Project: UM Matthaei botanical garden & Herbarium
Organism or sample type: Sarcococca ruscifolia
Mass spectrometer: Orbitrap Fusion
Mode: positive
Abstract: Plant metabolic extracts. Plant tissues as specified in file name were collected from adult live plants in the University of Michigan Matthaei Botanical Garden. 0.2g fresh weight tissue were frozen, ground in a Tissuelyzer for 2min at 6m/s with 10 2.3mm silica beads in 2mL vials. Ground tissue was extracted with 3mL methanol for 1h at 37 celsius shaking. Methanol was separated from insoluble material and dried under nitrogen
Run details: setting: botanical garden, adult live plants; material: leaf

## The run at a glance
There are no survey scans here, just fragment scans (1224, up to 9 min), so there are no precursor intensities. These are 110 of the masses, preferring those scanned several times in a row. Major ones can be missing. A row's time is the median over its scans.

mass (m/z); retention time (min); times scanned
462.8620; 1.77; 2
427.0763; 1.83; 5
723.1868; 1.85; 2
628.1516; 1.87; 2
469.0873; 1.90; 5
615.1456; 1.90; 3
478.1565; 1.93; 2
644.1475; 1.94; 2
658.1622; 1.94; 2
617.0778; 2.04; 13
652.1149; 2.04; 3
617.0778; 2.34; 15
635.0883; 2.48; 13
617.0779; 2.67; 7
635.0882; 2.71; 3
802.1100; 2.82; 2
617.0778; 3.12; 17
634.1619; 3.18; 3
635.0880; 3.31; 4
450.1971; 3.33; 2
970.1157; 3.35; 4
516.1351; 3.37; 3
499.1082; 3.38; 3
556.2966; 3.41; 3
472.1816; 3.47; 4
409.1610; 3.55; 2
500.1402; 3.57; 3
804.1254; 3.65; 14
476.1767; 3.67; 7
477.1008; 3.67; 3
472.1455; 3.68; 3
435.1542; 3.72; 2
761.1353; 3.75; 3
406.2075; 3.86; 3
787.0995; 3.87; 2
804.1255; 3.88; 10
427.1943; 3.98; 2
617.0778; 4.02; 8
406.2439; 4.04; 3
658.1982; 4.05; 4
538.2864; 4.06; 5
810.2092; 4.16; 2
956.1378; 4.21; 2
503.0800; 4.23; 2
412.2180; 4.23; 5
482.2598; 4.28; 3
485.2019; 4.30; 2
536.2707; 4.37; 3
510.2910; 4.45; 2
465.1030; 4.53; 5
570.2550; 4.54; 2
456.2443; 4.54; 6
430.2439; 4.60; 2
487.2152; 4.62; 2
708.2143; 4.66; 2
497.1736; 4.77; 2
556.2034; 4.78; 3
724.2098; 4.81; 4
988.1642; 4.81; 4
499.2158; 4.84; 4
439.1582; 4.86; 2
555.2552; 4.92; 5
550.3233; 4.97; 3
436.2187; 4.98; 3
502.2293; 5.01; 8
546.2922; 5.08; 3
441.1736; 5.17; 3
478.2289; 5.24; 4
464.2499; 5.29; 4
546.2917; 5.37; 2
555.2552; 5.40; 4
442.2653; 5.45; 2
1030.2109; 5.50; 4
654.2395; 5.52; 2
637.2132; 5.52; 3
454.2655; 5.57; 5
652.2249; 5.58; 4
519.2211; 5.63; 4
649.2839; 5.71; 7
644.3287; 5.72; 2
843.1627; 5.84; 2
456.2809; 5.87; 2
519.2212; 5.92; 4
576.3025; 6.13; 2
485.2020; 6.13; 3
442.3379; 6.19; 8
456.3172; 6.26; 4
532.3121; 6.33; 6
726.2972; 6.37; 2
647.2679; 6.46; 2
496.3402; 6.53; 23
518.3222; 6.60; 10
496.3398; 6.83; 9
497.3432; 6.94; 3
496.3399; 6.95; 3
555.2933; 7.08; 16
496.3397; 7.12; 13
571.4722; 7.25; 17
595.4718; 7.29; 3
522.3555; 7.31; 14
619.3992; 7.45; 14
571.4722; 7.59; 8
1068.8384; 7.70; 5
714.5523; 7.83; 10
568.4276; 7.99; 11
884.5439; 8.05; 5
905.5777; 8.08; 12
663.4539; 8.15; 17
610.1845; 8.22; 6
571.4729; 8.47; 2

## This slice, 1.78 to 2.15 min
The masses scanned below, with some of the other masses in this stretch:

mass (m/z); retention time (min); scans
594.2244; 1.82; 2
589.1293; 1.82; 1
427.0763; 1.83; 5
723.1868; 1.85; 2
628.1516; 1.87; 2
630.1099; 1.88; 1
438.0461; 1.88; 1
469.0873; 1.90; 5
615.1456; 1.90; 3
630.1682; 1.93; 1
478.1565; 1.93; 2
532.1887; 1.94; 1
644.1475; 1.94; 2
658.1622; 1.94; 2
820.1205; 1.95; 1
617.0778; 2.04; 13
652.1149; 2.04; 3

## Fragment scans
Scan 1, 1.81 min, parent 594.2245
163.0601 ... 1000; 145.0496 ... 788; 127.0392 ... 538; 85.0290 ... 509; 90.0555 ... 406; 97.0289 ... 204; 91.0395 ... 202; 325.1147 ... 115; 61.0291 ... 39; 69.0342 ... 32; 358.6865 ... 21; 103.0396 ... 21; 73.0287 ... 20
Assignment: The ion is C21H40NO18+. (p = 0.93)

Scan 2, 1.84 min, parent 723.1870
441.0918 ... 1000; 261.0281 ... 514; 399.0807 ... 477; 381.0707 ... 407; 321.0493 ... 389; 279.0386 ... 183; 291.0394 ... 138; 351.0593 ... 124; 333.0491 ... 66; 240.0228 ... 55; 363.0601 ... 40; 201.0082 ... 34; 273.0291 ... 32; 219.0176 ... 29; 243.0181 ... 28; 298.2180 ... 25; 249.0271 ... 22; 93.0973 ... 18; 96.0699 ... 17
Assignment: Best formula C23H38N4O20S as [M+H]+; not identified further.

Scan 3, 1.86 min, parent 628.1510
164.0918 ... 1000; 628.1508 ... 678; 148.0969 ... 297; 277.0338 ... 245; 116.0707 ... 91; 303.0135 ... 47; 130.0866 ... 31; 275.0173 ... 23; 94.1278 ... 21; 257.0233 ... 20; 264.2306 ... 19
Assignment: Best ion formula, uncertain: C26H30NO17+. This ion alone may not settle the call. (p = 0.75)

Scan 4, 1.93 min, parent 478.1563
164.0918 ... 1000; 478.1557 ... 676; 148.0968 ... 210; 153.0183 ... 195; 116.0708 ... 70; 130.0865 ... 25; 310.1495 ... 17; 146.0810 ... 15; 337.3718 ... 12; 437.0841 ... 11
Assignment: By mass alone: 148.0968 C6H14NO3+, 116.0708 C5H10NO2+. Formula candidates: C19H28NO13+ 0.88; C20H32NO8S2+ 0.08.

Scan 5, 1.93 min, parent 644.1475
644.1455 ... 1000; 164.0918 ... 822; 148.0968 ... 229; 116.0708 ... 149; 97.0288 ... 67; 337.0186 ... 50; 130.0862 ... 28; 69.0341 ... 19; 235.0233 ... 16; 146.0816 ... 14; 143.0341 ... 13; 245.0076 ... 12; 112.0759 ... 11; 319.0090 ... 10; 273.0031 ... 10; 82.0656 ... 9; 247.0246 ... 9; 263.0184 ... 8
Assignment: By mass alone: 148.0968 C6H14NO3+, 116.0708 C5H10NO2+, 97.0288 C5H5O2+. Formula candidates: C26H30NO18+ 0.47.

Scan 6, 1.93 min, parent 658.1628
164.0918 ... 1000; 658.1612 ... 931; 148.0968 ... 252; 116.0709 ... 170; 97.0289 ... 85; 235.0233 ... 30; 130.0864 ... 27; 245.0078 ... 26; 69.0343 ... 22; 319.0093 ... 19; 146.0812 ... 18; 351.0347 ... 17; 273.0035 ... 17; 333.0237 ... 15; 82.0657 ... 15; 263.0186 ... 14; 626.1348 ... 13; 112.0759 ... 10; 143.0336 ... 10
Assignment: By mass alone: 148.0968 C6H14NO3+, 116.0709 C5H10NO2+, 97.0289 C5H5O2+. Formula candidates: C27H32NO18+ 0.65.

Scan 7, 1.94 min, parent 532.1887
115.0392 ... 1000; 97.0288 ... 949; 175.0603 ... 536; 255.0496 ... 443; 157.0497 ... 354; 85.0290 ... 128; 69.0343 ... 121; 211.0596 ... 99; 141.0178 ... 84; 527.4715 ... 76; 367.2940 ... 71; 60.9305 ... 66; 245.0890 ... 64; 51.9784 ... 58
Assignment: By mass alone: 157.0497 C7H9O4+, 115.0392 C5H7O3+, 97.0288 C5H5O2+, 85.0290 C4H5O2+.

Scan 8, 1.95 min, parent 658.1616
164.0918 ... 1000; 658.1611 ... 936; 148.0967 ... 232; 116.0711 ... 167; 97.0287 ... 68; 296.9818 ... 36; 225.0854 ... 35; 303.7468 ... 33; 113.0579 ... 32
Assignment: The ion is best explained as C27H32NO18+.

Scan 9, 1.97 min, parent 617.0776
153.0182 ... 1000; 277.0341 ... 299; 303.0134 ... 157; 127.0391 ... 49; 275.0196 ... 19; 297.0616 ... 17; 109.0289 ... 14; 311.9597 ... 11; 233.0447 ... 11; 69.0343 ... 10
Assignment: The ion is C27H21O17+. (p = 0.99)

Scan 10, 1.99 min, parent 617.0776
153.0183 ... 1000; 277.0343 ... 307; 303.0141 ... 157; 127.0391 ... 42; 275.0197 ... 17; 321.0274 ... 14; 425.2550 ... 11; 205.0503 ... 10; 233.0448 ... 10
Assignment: The ion is C27H21O17+. (p = 0.99)

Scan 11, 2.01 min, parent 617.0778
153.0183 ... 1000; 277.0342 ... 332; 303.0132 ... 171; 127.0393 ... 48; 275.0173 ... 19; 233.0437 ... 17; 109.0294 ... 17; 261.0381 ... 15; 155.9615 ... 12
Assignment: The ion is C27H21O17+. (p = 0.99)

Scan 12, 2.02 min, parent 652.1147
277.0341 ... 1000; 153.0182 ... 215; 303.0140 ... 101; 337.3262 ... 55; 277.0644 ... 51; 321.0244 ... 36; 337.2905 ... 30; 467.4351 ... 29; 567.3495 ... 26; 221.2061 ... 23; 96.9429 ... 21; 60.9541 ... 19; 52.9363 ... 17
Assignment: Likely formula C27H22O18 ([M+NH4]+, ion C27H26NO18+). (p = 0.98). Likely class: Tannins.
Possible structures for C27H22O18 [M+NH4]+ (probability): Strictinin, O=C(OC1OC2COC(=O)c3cc(O)c(O)c(O)c3-c3c(cc(O)c(O)c3O)C(=O)OC2C(O)C1O)c1cc(O)c(O)c(O)c1 0.10 | sanguiin h4, O=C(OC1OC(CO)C(O)C2OC(=O)c3cc(O)c(O)c(O)c3-c3c(cc(O)c(O)c3O)C(=O)OC12)c1cc(O)c(O)c(O)c1 0.05 | O=C(OC1C(O)OC2COC(=O)c3cc(O)c(O)c(O)c3-c3c(cc(O)c(O)c3O)C(=O)OC2C1O)c1cc(O)c(O)c(O)c1 0.04 | Hippomannin A, O=CC(OC(=O)c1cc(O)c(O)c(O)c1)C(O)C1OC(=O)c2cc(O)c(O)c(O)c2-c2c(cc(O)c(O)c2O)C(=O)OCC1O 0.04 | not listed 0.77

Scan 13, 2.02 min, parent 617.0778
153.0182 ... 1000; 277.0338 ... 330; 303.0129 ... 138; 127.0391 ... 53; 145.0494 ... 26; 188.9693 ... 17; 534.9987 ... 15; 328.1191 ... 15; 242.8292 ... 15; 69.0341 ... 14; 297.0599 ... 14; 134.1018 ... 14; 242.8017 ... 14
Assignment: Comes out with scan 12, and the two masses fit one molecule, C27H22O18, as [M+NH4]+ there and [M+H-H2O]+ here. The ion is then C27H21O17+.

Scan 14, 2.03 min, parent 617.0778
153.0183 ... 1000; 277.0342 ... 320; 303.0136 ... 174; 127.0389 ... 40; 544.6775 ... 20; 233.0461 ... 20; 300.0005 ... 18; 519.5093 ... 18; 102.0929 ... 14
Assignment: Elutes with scan 12, and together they fit one molecule, C27H22O18, as [M+NH4]+ there and [M+H-H2O]+ here. So this ion is probably C27H21O17+.

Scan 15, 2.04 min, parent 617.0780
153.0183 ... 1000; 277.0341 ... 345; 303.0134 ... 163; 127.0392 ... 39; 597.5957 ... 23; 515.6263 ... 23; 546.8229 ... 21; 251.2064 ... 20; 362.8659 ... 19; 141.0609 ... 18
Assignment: Comes out with scan 12, and together they fit one molecule, C27H22O18, as [M+NH4]+ there and [M+H-H2O]+ here. So this ion is probably C27H21O17+.

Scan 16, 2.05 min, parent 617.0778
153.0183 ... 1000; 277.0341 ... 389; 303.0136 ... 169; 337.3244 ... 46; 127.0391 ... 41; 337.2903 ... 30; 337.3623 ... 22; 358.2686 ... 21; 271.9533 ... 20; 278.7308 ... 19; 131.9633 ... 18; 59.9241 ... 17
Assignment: Appears at about the same time as scan 12, and the two masses fit one molecule, C27H22O18, as [M+NH4]+ there and [M+H-H2O]+ here. That would make the ion C27H21O17+.

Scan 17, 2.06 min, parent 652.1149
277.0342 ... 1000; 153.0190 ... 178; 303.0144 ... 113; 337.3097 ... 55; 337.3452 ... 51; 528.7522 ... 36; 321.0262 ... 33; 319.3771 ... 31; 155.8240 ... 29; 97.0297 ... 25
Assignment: Likely formula C27H22O18 ([M+NH4]+, ion C27H26NO18+). (p = 0.98).
Possible structures for C27H22O18 [M+NH4]+ (probability): Strictinin, O=C(OC1OC2COC(=O)c3cc(O)c(O)c(O)c3-c3c(cc(O)c(O)c3O)C(=O)OC2C(O)C1O)c1cc(O)c(O)c(O)c1 0.10 | sanguiin h4, O=C(OC1OC(CO)C(O)C2OC(=O)c3cc(O)c(O)c(O)c3-c3c(cc(O)c(O)c3O)C(=O)OC12)c1cc(O)c(O)c(O)c1 0.05 | O=C(OC1C(O)OC2COC(=O)c3cc(O)c(O)c(O)c3-c3c(cc(O)c(O)c3O)C(=O)OC2C1O)c1cc(O)c(O)c(O)c1 0.04 | Hippomannin A, O=CC(OC(=O)c1cc(O)c(O)c(O)c1)C(O)C1OC(=O)c2cc(O)c(O)c(O)c2-c2c(cc(O)c(O)c2O)C(=O)OCC1O 0.04 | not listed 0.77

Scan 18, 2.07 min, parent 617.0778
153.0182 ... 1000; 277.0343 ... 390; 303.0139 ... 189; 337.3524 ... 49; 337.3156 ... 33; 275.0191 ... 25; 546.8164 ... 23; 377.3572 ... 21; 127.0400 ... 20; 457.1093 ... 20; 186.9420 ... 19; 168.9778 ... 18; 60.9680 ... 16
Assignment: Comes out with scan 12, and together they fit one molecule, C27H22O18, as [M+NH4]+ there and [M+H-H2O]+ here. That would make the ion C27H21O17+.

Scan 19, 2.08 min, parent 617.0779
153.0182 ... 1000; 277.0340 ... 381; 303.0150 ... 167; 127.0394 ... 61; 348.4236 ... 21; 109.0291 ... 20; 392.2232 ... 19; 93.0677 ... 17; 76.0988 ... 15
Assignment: Comes out with scan 12, and together they fit one molecule, C27H22O18, as [M+NH4]+ there and [M+H-H2O]+ here. So this ion is probably C27H21O17+.

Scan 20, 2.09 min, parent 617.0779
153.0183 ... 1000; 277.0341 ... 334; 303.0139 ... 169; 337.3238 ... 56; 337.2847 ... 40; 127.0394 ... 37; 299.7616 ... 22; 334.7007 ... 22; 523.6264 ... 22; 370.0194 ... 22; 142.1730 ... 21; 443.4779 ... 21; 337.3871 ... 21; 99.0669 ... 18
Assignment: Elutes with scan 12, and the two masses fit one molecule, C27H22O18, as [M+NH4]+ there and [M+H-H2O]+ here. So this ion is probably C27H21O17+.

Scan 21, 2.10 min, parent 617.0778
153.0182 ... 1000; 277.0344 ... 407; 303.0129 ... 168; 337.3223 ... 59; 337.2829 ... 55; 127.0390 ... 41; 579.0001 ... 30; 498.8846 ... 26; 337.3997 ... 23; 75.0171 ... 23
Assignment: Appears at about the same time as scan 12, and together they fit one molecule, C27H22O18, as [M+NH4]+ there and [M+H-H2O]+ here. That would make the ion C27H21O17+.

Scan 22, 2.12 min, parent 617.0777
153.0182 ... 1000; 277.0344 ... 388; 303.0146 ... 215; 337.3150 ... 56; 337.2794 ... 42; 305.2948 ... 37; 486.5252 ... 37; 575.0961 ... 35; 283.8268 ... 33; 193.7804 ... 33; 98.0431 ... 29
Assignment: Comes out with scan 12, and the two masses fit one molecule, C27H22O18, as [M+NH4]+ there and [M+H-H2O]+ here. The ion is then C27H21O17+.

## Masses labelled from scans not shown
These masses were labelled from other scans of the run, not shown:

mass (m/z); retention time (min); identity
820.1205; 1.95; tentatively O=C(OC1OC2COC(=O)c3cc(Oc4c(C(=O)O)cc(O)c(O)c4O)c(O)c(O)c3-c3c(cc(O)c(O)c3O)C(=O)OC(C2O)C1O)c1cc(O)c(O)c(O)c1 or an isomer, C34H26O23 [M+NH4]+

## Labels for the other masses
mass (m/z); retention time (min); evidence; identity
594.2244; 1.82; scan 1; C21H40NO18+
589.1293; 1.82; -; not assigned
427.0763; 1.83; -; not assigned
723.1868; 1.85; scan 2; probably C23H38N4O20S [M+H]+
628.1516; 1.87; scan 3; tentatively C26H30NO17+
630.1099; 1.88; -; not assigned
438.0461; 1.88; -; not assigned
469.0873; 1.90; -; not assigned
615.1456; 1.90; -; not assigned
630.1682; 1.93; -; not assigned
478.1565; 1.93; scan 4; not assigned
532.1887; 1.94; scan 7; not assigned
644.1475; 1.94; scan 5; not assigned
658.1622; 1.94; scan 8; C27H32NO18+
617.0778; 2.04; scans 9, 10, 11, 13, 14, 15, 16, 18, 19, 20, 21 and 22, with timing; probably [M+H-H2O]+ of the molecule that gives 652.1149 (C27H22O18)
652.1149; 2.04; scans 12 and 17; probably C27H22O18 [M+NH4]+

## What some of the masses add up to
- At 2.04 min, 2 masses probably come from one molecule, C27H22O18: 652.1149 [M+NH4]+ and 617.0778 [M+H-H2O]+.